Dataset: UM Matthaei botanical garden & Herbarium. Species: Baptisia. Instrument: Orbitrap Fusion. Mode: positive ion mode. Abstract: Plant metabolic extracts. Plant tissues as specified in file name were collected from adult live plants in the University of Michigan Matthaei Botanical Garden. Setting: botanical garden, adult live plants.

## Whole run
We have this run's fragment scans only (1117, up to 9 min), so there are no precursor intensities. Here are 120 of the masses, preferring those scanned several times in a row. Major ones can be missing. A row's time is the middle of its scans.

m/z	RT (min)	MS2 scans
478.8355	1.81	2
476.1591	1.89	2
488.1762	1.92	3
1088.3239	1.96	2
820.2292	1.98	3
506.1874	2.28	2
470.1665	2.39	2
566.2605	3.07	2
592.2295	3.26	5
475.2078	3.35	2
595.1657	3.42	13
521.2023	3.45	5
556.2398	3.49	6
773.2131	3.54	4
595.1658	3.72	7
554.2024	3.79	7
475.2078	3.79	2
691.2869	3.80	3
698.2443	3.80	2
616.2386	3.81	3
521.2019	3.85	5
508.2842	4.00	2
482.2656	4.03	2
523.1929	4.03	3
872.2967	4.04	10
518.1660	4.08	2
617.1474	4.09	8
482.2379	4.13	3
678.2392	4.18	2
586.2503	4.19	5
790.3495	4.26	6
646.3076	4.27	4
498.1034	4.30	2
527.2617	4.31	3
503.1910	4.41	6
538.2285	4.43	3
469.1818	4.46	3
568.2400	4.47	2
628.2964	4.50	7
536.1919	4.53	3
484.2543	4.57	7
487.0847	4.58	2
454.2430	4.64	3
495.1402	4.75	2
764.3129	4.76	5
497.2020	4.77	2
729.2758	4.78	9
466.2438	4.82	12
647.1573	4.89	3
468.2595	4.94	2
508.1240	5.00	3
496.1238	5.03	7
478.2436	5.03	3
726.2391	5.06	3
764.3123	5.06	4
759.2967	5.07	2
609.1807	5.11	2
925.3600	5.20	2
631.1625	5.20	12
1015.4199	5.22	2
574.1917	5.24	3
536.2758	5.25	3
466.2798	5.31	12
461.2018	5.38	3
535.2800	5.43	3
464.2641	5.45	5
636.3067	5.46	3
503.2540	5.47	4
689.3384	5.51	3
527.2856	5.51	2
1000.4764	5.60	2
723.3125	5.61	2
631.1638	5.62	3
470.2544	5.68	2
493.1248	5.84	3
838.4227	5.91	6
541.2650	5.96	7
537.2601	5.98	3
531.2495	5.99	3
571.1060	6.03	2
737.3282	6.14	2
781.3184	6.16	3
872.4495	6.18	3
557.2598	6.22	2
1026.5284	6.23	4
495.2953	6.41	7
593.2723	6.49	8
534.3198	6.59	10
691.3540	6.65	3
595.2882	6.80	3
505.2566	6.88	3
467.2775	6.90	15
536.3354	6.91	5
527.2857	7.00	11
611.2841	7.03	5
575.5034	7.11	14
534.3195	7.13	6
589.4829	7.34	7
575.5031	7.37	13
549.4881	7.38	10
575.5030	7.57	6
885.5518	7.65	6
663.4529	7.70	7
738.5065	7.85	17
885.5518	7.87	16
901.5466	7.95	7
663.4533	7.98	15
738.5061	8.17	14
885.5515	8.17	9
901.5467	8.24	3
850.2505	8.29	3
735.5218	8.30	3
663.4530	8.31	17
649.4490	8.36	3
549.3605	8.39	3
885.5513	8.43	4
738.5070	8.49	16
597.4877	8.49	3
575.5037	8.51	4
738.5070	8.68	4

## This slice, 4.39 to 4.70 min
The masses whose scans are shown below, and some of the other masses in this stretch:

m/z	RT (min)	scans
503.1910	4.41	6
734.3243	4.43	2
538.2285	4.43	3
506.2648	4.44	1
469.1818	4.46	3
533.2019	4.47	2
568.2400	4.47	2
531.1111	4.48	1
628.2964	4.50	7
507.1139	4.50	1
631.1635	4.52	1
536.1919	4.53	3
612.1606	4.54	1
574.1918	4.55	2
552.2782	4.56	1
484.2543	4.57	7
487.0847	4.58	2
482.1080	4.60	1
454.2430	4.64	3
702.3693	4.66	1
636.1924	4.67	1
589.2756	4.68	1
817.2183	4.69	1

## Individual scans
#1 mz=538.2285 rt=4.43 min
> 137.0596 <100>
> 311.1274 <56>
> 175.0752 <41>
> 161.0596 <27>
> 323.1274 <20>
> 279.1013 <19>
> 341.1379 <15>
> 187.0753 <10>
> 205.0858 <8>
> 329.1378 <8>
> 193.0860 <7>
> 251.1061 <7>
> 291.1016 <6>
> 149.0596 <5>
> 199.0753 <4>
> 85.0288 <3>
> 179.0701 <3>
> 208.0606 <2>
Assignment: Tentatively COc1cc(C2Oc3c(OC)cc(C=CCO)cc3C2COC2OC(CO)C(O)C(O)C2O)ccc1O or a related isomer (C26H32O11, [M+NH4]+).
Peak assignments:
- 341.1379 = C20H21O5+ (C6H15NO6 lost)
- 329.1378 = C19H21O5+
- 311.1274 = C19H19O4+
- 291.1016 = C19H15O3+
- 279.1013 = C18H15O3+
- 251.1061 = C17H15O2+
- 205.0858 = C12H13O3+
- 193.0860 = C11H13O3+
- 187.0753 = C12H11O2+
- 175.0752 = C11H11O2+
- 161.0596 = C10H9O2+
- 149.0596 = C9H9O2+
- 137.0596 = C8H9O2+

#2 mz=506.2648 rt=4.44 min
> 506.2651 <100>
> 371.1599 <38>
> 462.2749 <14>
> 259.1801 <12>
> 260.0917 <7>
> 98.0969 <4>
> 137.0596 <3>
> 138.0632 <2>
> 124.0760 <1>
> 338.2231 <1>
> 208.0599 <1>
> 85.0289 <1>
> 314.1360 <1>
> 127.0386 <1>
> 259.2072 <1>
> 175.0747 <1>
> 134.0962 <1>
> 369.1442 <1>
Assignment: Ion formula probably C29H36N3O5+.
Peak assignments:
- 506.2651 = C29H36N3O5+ (precursor)
- 462.2749 = C28H36N3O3+ (CO2 lost)
- 371.1599 = C20H23N2O5+ (C9H13N lost)
- 260.0917 = C14H14NO4+
- 259.1801 = C16H23N2O+
- 137.0596 = C8H9O2+
- 98.0969 = C6H12N+

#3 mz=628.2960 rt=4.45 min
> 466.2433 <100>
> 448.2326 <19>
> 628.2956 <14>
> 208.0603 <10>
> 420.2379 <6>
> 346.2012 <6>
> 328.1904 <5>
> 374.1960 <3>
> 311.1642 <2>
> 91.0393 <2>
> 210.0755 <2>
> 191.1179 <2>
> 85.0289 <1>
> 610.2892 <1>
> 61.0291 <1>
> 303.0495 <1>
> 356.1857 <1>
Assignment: The ion is C30H46NO13+.
Peak assignments:
- 628.2956 = C30H46NO13+ (precursor)
- 466.2433 = C24H36NO8+ (C6H10O5 lost)
- 448.2326 = C24H34NO7+ (C6H12O6 lost)
- 420.2379 = C23H34NO6+
- 346.2012 = C20H28NO4+
- 328.1904 = C20H26NO3+
- 208.0603 = C10H10NO4+

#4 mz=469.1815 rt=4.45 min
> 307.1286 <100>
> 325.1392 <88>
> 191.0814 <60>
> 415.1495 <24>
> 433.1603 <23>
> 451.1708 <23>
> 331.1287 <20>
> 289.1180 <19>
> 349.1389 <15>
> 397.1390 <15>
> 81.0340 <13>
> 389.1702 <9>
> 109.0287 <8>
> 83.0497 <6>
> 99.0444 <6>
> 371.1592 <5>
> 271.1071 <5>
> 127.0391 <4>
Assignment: Ion formula probably C21H29N2O10+.
Peak assignments:
- 451.1708 = C21H27N2O9+ (H2O lost)
- 433.1603 = C21H25N2O8+ (2 H2O lost)
- 415.1495 = C21H23N2O7+ (3 H2O lost)
- 397.1390 = C21H21N2O6+
- 389.1702 = C20H25N2O6+ (CH4O4 lost)
- 371.1592 = C20H23N2O5+
- 349.1389 = C17H21N2O6+ (C4H8O4 lost)
- 331.1287 = C17H19N2O5+ (C4H10O5 lost)
- 325.1392 = C15H21N2O6+ (C6H8O4 lost)
- 307.1286 = C15H19N2O5+ (C6H10O5 lost)
- 289.1180 = C15H17N2O4+ (C6H12O6 lost)
- 271.1071 = C15H15N2O3+ (C6H14O7 lost)
- 191.0814 = C10H11N2O2+
- 127.0391 = C6H7O3+
- 109.0287 = C6H5O2+
- 99.0444 = C5H7O2+
- 83.0497 = C5H7O+
- 81.0340 = C5H5O+

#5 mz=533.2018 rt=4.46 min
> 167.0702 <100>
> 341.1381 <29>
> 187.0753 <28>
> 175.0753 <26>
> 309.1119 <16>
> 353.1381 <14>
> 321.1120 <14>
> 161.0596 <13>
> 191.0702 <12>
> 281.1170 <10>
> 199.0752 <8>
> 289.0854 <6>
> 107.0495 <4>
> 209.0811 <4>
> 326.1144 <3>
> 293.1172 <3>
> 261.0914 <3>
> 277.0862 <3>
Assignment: Tentatively COc1cc(C2Oc3c(OC)cc(C=CCO)cc3C2COC2OC(CO)C(O)C(O)C2O)cc(OC)c1O or a related isomer (C27H34O12, [M+H-H2O]+). Class: 2-arylbenzofuran flavonoids.
Peak assignments:
- 353.1381 = C21H21O5+ (C6H12O6 lost)
- 341.1381 = C20H21O5+ (C7H12O6 lost)
- 321.1120 = C20H17O4+
- 309.1119 = C19H17O4+
- 289.0854 = C19H13O3+
- 281.1170 = C18H17O3+
- 199.0752 = C13H11O2+
- 191.0702 = C11H11O3+
- 187.0753 = C12H11O2+
- 175.0753 = C11H11O2+
- 167.0702 = C9H11O3+
- 161.0596 = C10H9O2+

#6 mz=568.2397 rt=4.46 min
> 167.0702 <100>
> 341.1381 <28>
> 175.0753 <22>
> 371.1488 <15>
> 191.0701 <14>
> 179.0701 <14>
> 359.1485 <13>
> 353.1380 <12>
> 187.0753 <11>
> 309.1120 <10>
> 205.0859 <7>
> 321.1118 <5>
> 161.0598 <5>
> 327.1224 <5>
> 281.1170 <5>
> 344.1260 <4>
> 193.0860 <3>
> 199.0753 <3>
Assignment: Elutes with scan 5, and the two masses fit one molecule, C27H34O12, as [M+H-H2O]+ there and [M+NH4]+ here. Without that clue: Tentatively Scorzonoside, COc1cc(C2Oc3c(OC)cc(C=CCO)cc3C2CO)cc(OC)c1OC1OC(CO)C(O)C(O)C1O or a related isomer (C27H34O12, [M+NH4]+).
Structure candidates for C27H34O12 [M+NH4]+, most likely first:
- Scorzonoside, COc1cc(C2Oc3c(OC)cc(C=CCO)cc3C2CO)cc(OC)c1OC1OC(CO)C(O)C(O)C1O (0.13)
- COc1cc(C2Oc3c(OC)cc(C=CCO)cc3C2COC2OC(CO)C(O)C(O)C2O)cc(OC)c1O (0.04)
- none of these (0.83)
Peak assignments:
- 371.1488 = C21H23O6+ (C6H15NO6 lost)
- 359.1485 = C20H23O6+
- 341.1381 = C20H21O5+
- 327.1224 = C19H19O5+
- 309.1120 = C19H17O4+
- 281.1170 = C18H17O3+
- 205.0859 = C12H13O3+
- 191.0701 = C11H11O3+
- 187.0753 = C12H11O2+
- 179.0701 = C10H11O3+
- 175.0753 = C11H11O2+
- 167.0702 = C9H11O3+
- 161.0598 = C10H9O2+

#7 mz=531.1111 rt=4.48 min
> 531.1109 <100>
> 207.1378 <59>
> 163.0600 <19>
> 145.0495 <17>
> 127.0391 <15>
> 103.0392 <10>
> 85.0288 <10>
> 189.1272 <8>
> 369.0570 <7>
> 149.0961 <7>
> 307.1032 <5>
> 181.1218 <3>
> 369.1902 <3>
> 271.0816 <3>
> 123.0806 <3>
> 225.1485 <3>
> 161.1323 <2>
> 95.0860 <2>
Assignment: Ion formula probably C23H24NaO13+.
Peak assignments:
- 531.1109 = C23H24NaO13+ (precursor)
- 369.0570 = C17H14NaO8+ (C6H10O5 lost)
- 307.1032 = C12H19O9+
- 271.0816 = C12H15O7+
- 207.1378 = C13H19O2+
- 189.1272 = C13H17O+
- 181.1218 = C11H17O2+
- 163.0600 = C6H11O5+
- 149.0961 = C10H13O+
- 145.0495 = C6H9O4+
- 127.0391 = C6H7O3+
- 123.0806 = C8H11O+
- 103.0392 = C4H7O3+
- 85.0288 = C4H5O2+

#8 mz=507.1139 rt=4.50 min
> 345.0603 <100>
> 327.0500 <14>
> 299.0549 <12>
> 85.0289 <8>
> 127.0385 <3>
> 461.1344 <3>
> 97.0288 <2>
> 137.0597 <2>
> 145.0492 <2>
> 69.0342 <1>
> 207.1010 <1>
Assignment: C23H23O13+; most likely C23H22O13 as [M+H]+. No structure assigned.
Peak assignments:
- 345.0603 = C17H13O8+ (C6H10O5 lost)
- 327.0500 = C17H11O7+ (C6H12O6 lost)
- 299.0549 = C16H11O6+
- 85.0289 = C4H5O2+

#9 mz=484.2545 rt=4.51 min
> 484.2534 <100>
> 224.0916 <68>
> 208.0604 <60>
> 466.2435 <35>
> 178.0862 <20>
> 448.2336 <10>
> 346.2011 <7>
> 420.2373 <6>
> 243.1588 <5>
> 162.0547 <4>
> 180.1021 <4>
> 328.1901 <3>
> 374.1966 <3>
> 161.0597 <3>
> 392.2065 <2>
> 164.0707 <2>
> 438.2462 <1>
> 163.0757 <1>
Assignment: The ion is C24H38NO9+.
Peak assignments:
- 484.2534 = C24H38NO9+ (precursor)
- 466.2435 = C24H36NO8+ (H2O lost)
- 448.2336 = C24H34NO7+ (2 H2O lost)
- 420.2373 = C23H34NO6+ (CH2O2 + H2O lost)
- 374.1966 = C21H28NO5+
- 346.2011 = C20H28NO4+ (C4H10O5 lost)
- 243.1588 = C13H23O4+
- 224.0916 = C11H14NO4+
- 208.0604 = C10H10NO4+
- 180.1021 = C10H14NO2+
- 178.0862 = C10H12NO2+
- 162.0547 = C9H8NO2+

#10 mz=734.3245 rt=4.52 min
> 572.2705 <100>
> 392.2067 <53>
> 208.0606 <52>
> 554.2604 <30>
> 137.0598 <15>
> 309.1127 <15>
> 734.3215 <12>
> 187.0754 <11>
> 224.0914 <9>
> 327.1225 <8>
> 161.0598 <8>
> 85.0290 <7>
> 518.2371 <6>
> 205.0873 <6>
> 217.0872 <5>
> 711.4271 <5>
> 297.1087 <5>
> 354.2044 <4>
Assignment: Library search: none. No formula scored well. Mass differences fit C6H10O5 to 572.2705, C6H12O6 to 554.2604. Small ions: 85.0290 C4H5O2+.

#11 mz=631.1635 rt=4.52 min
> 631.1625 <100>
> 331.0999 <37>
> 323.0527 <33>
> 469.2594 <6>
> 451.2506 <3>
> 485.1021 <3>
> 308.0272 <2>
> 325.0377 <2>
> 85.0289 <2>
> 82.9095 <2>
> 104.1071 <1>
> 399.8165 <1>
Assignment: C28H32NaO15+; most likely C28H32O15 as [M+Na]+. No structure assigned. Class: Flavonoids.
Structure candidates for C28H32O15 [M+Na]+, most likely first:
- COc1ccc(-c2oc3cc(OC4OC(CO)C(O)C(O)C4OC4OC(C)C(O)C(O)C4O)cc(O)c3c(=O)c2O)cc1 (0.10)
- none of these (0.90)
Peak assignments:
- 631.1625 = C28H32NaO15+ (precursor)
- 331.0999 = C12H20NaO9+
- 325.0377 = C8H14NaO12+
- 323.0527 = C16H12NaO6+
- 85.0289 = C4H5O2+

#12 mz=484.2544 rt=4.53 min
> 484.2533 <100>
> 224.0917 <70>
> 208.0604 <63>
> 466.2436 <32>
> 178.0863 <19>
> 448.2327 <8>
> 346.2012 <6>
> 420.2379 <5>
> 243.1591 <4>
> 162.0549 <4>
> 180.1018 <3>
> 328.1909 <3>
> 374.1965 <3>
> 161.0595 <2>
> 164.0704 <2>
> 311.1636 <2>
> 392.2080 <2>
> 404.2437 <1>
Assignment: The ion is C24H38NO9+.
Peak assignments:
- 484.2533 = C24H38NO9+ (precursor)
- 466.2436 = C24H36NO8+ (H2O lost)
- 448.2327 = C24H34NO7+ (2 H2O lost)
- 420.2379 = C23H34NO6+ (CH2O2 + H2O lost)
- 374.1965 = C21H28NO5+
- 346.2012 = C20H28NO4+ (C4H10O5 lost)
- 243.1591 = C13H23O4+
- 224.0917 = C11H14NO4+
- 208.0604 = C10H10NO4+
- 180.1018 = C10H14NO2+
- 178.0863 = C10H12NO2+
- 162.0549 = C9H8NO2+

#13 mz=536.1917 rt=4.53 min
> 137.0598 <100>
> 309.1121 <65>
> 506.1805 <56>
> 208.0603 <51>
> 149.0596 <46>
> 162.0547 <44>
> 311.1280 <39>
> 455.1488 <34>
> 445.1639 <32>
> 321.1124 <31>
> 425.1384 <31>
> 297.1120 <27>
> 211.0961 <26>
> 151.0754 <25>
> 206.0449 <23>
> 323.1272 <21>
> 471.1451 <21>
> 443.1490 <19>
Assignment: Ion formula probably C29H30NO9+.
Peak assignments:
- 506.1805 = C28H28NO8+ (CH2O lost)
- 471.1451 = C28H23O7+
- 455.1488 = C28H23O6+
- 445.1639 = C27H25O6+ (C2H5NO3 lost)
- 443.1490 = C27H23O6+ (C2H7NO3 lost)
- 425.1384 = C27H21O5+
- 323.1272 = C20H19O4+
- 321.1124 = C20H17O4+
- 311.1280 = C19H19O4+
- 309.1121 = C19H17O4+
- 297.1120 = C18H17O4+
- 211.0961 = C11H15O4+
- 208.0603 = C10H10NO4+
- 206.0449 = C10H8NO4+
- 162.0547 = C9H8NO2+
- 151.0754 = C9H11O2+
- 149.0596 = C9H9O2+
- 137.0598 = C8H9O2+

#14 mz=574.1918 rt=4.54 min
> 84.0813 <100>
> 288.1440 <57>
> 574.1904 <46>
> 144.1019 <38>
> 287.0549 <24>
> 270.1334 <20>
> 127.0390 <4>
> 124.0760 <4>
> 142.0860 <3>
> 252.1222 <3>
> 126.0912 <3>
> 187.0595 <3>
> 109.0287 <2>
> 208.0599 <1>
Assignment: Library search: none. Tentative formulas, best first: C28H32NO12+, score 0.88. If C28H32NO12+: assigned ions: 288.1440 C13H22NO6+, 287.0549 C15H11O6+, 270.1334 C13H20NO5+.

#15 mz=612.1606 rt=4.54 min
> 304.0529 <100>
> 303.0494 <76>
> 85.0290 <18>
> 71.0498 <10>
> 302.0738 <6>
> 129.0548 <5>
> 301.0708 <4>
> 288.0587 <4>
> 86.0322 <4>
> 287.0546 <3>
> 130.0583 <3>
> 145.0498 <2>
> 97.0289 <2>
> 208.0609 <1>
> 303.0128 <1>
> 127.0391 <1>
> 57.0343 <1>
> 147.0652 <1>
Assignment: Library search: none. Tentative formulas, best first: C32H26N3O10+, score 0.08. Small ions: 129.0548 C6H9O3+, 85.0290 C4H5O2+, 71.0498 C4H7O+.

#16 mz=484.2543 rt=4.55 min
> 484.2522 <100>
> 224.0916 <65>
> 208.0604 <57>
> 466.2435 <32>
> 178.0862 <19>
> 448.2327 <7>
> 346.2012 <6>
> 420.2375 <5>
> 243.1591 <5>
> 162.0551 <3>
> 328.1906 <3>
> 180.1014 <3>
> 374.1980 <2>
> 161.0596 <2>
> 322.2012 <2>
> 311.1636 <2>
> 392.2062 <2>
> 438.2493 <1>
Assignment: The ion is C24H38NO9+.
Peak assignments:
- 484.2522 = C24H38NO9+ (precursor)
- 466.2435 = C24H36NO8+ (H2O lost)
- 448.2327 = C24H34NO7+ (2 H2O lost)
- 420.2375 = C23H34NO6+ (CH2O2 + H2O lost)
- 346.2012 = C20H28NO4+ (C4H10O5 lost)
- 243.1591 = C13H23O4+
- 224.0916 = C11H14NO4+
- 208.0604 = C10H10NO4+
- 180.1014 = C10H14NO2+
- 178.0862 = C10H12NO2+
- 162.0551 = C9H8NO2+

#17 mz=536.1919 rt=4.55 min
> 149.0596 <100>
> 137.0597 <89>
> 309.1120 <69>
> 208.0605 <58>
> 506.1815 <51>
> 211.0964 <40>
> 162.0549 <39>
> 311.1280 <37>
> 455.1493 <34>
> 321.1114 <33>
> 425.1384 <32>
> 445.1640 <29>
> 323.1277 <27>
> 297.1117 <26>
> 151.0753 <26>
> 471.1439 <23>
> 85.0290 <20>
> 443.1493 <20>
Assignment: Ion formula probably C29H30NO9+.
Peak assignments:
- 506.1815 = C28H28NO8+ (CH2O lost)
- 471.1439 = C28H23O7+
- 455.1493 = C28H23O6+
- 445.1640 = C27H25O6+ (C2H5NO3 lost)
- 443.1493 = C27H23O6+ (C2H7NO3 lost)
- 425.1384 = C27H21O5+
- 323.1277 = C20H19O4+
- 321.1114 = C20H17O4+
- 311.1280 = C19H19O4+
- 309.1120 = C19H17O4+
- 297.1117 = C18H17O4+
- 211.0964 = C11H15O4+
- 208.0605 = C10H10NO4+
- 162.0549 = C9H8NO2+
- 151.0753 = C9H11O2+
- 149.0596 = C9H9O2+
- 137.0597 = C8H9O2+
- 85.0290 = C4H5O2+

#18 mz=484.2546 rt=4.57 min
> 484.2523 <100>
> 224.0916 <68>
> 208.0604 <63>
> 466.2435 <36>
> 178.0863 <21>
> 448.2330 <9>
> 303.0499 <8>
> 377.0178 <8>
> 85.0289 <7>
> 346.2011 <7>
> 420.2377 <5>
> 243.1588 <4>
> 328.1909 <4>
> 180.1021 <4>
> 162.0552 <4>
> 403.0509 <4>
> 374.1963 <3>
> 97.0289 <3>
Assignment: The ion is C24H38NO9+.
Peak assignments:
- 484.2523 = C24H38NO9+ (precursor)
- 466.2435 = C24H36NO8+ (H2O lost)
- 448.2330 = C24H34NO7+ (2 H2O lost)
- 420.2377 = C23H34NO6+ (CH2O2 + H2O lost)
- 374.1963 = C21H28NO5+
- 346.2011 = C20H28NO4+ (C4H10O5 lost)
- 243.1588 = C13H23O4+
- 224.0916 = C11H14NO4+
- 208.0604 = C10H10NO4+
- 180.1021 = C10H14NO2+
- 178.0863 = C10H12NO2+
- 162.0552 = C9H8NO2+
- 85.0289 = C4H5O2+

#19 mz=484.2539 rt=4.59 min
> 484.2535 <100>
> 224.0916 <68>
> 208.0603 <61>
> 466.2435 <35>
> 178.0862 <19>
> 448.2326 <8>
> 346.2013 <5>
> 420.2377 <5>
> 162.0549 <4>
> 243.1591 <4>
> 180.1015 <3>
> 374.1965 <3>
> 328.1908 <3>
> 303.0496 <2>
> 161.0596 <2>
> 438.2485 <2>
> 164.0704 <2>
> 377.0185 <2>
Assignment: The ion is C24H38NO9+.
Peak assignments:
- 484.2535 = C24H38NO9+ (precursor)
- 466.2435 = C24H36NO8+ (H2O lost)
- 448.2326 = C24H34NO7+ (2 H2O lost)
- 420.2377 = C23H34NO6+ (CH2O2 + H2O lost)
- 374.1965 = C21H28NO5+
- 346.2013 = C20H28NO4+ (C4H10O5 lost)
- 243.1591 = C13H23O4+
- 224.0916 = C11H14NO4+
- 208.0603 = C10H10NO4+
- 180.1015 = C10H14NO2+
- 178.0862 = C10H12NO2+
- 162.0549 = C9H8NO2+

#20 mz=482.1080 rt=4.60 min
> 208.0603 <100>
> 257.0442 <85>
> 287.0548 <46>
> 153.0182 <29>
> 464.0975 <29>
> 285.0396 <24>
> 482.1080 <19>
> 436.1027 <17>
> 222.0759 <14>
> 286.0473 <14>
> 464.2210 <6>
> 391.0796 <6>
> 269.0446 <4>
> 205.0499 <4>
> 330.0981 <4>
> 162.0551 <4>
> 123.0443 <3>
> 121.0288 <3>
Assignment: Ion formula probably C19H25NNaO10S+. This ion alone may not settle the call.
Peak assignments:
- 482.1080 = C19H25NNaO10S+ (precursor)
- 464.0975 = C19H23NNaO9S+ (H2O lost)
- 436.1027 = C18H23NNaO8S+ (CH2O2 lost)
- 257.0442 = C14H9O5+
- 222.0759 = C11H12NO4+
- 208.0603 = C10H10NO4+
- 153.0182 = C7H5O4+

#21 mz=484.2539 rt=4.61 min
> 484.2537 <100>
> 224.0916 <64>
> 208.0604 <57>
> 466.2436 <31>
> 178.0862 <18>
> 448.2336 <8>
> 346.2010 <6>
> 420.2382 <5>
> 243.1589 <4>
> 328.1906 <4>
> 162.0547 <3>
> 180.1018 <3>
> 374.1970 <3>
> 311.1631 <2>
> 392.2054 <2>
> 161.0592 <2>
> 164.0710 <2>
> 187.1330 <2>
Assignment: The ion is C24H38NO9+.
Peak assignments:
- 484.2537 = C24H38NO9+ (precursor)
- 466.2436 = C24H36NO8+ (H2O lost)
- 448.2336 = C24H34NO7+ (2 H2O lost)
- 420.2382 = C23H34NO6+ (CH2O2 + H2O lost)
- 374.1970 = C21H28NO5+
- 346.2010 = C20H28NO4+ (C4H10O5 lost)
- 243.1589 = C13H23O4+
- 224.0916 = C11H14NO4+
- 208.0604 = C10H10NO4+
- 180.1018 = C10H14NO2+
- 178.0862 = C10H12NO2+
- 162.0547 = C9H8NO2+

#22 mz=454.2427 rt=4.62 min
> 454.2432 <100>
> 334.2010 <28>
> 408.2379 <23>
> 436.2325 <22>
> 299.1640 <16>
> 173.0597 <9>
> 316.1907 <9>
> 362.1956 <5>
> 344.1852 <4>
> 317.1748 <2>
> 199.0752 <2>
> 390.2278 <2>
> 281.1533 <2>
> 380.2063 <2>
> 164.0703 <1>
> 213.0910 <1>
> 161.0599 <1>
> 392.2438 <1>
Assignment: C23H36NO8+; most likely C23H35NO8 as [M+H]+. No structure assigned.
Peak assignments:
- 454.2432 = C23H36NO8+ (precursor)
- 436.2325 = C23H34NO7+ (H2O lost)
- 408.2379 = C22H34NO6+ (CH2O2 lost)
- 390.2278 = C22H32NO5+ (CH2O2 + H2O lost)
- 380.2063 = C20H30NO6+ (C3H6O2 lost)
- 362.1956 = C20H28NO5+ (C3H8O3 lost)
- 344.1852 = C20H26NO4+
- 334.2010 = C19H28NO4+ (C4H8O4 lost)
- 317.1748 = C19H25O4+ (C4H11NO4 lost)
- 316.1907 = C19H26NO3+ (C4H10O5 lost)
- 213.0910 = C14H13O2+
- 199.0752 = C13H11O2+
- 173.0597 = C11H9O2+
- 164.0703 = C9H10NO2+

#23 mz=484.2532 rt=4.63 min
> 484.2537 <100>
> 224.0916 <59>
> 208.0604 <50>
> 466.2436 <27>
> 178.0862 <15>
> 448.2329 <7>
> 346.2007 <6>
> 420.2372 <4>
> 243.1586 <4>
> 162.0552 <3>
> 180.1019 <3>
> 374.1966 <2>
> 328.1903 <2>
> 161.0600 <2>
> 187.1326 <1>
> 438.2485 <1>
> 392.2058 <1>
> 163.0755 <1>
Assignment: C24H38NO9+; most likely C24H37NO9 as [M+H]+. No structure assigned.
Peak assignments:
- 484.2537 = C24H38NO9+ (precursor)
- 466.2436 = C24H36NO8+ (H2O lost)
- 448.2329 = C24H34NO7+ (2 H2O lost)
- 420.2372 = C23H34NO6+ (CH2O2 + H2O lost)
- 374.1966 = C21H28NO5+
- 346.2007 = C20H28NO4+ (C4H10O5 lost)
- 243.1586 = C13H23O4+
- 224.0916 = C11H14NO4+
- 208.0604 = C10H10NO4+
- 180.1019 = C10H14NO2+
- 178.0862 = C10H12NO2+
- 162.0552 = C9H8NO2+

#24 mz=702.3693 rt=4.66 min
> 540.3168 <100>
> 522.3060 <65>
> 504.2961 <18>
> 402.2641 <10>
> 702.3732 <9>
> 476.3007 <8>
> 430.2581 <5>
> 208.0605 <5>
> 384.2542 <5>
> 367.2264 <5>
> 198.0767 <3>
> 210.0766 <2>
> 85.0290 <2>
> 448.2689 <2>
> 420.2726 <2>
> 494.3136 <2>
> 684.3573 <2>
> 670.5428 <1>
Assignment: Ion formula probably C34H56NO14+.
Peak assignments:
- 702.3732 = C34H56NO14+ (precursor)
- 540.3168 = C28H46NO9+ (C6H10O5 lost)
- 522.3060 = C28H44NO8+ (C6H12O6 lost)
- 504.2961 = C28H42NO7+ (C6H14O7 lost)
- 476.3007 = C27H42NO6+
- 430.2581 = C25H36NO5+
- 402.2641 = C24H36NO4+
- 384.2542 = C24H34NO3+
- 367.2264 = C24H31O3+
- 208.0605 = C10H10NO4+

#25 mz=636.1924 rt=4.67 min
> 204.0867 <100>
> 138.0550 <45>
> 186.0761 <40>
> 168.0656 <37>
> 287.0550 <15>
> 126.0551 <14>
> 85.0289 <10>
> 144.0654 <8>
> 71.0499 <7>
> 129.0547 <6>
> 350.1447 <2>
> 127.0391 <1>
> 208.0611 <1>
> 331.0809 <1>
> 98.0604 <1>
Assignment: The ion is C29H34NO15+. Class: Flavonoids.
Peak assignments:
- 287.0550 = C15H11O6+
- 204.0867 = C8H14NO5+
- 186.0761 = C8H12NO4+
- 168.0656 = C8H10NO3+
- 144.0654 = C6H10NO3+
- 138.0550 = C7H8NO2+
- 129.0547 = C6H9O3+
- 126.0551 = C6H8NO2+
- 85.0289 = C4H5O2+
- 71.0499 = C4H7O+

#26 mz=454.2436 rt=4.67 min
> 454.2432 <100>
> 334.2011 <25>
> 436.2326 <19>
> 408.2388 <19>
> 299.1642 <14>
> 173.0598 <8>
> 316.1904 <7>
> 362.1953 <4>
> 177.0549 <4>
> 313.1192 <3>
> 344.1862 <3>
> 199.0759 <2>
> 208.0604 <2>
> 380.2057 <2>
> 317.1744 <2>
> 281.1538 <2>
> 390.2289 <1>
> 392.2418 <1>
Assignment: C23H36NO8+; most likely C23H35NO8 as [M+H]+. No structure assigned.
Peak assignments:
- 454.2432 = C23H36NO8+ (precursor)
- 436.2326 = C23H34NO7+ (H2O lost)
- 408.2388 = C22H34NO6+ (CH2O2 lost)
- 390.2289 = C22H32NO5+ (CH2O2 + H2O lost)
- 380.2057 = C20H30NO6+ (C3H6O2 lost)
- 362.1953 = C20H28NO5+ (C3H8O3 lost)
- 344.1862 = C20H26NO4+
- 334.2011 = C19H28NO4+ (C4H8O4 lost)
- 317.1744 = C19H25O4+ (C4H11NO4 lost)
- 316.1904 = C19H26NO3+ (C4H10O5 lost)
- 208.0604 = C10H10NO4+
- 199.0759 = C13H11O2+
- 177.0549 = C10H9O3+
- 173.0598 = C11H9O2+

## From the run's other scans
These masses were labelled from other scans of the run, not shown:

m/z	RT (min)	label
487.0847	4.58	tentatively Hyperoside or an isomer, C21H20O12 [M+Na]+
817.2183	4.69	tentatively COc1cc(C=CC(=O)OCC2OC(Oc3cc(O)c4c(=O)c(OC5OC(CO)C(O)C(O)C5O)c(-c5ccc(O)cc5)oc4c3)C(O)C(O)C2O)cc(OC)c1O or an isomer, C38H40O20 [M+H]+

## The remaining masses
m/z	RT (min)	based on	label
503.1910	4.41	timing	probably [M+H-H2O]+ of the molecule that gives 538.2285 (C26H32O11)
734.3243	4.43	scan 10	not assigned
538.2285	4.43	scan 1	tentatively COc1cc(C2Oc3c(OC)cc(C=CCO)cc3C2COC2OC(CO)C(O)C(O)C2O)ccc1O or an isomer, C26H32O11 [M+NH4]+
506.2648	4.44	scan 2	tentatively C29H36N3O5+
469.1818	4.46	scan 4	tentatively C21H29N2O10+
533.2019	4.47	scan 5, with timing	tentatively COc1cc(C2Oc3c(OC)cc(C=CCO)cc3C2COC2OC(CO)C(O)C(O)C2O)cc(OC)c1O or an isomer, C27H34O12 [M+H-H2O]+, though it may just be [M+H-H2O]+ of the molecule that gives 568.2400 (tentatively Scorzonoside or an isomer)
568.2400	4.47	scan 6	tentatively Scorzonoside or an isomer, C27H34O12 [M+NH4]+
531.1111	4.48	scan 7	tentatively C23H24NaO13+
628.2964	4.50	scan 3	C30H46NO13+
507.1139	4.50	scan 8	probably C23H22O13 [M+H]+
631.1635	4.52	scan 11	probably C28H32O15 [M+Na]+
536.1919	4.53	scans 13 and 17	tentatively C29H30NO9+
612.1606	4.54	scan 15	not assigned
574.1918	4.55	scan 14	not assigned
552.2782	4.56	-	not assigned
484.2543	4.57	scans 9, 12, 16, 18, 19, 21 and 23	probably C24H37NO9 [M+H]+
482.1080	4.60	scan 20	tentatively C19H25NNaO10S+
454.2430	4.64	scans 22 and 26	probably C23H35NO8 [M+H]+
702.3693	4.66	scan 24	tentatively C34H56NO14+
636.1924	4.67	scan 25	C29H34NO15+
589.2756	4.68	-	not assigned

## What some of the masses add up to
- At 4.43 min, 2 masses probably come from one molecule, tentatively COc1cc(C2Oc3c(OC)cc(C=CCO)cc3C2COC2OC(CO)C(O)C(O)C2O)ccc1O or an isomer (C26H32O11): 538.2285 [M+NH4]+ and 503.1910 [M+H-H2O]+.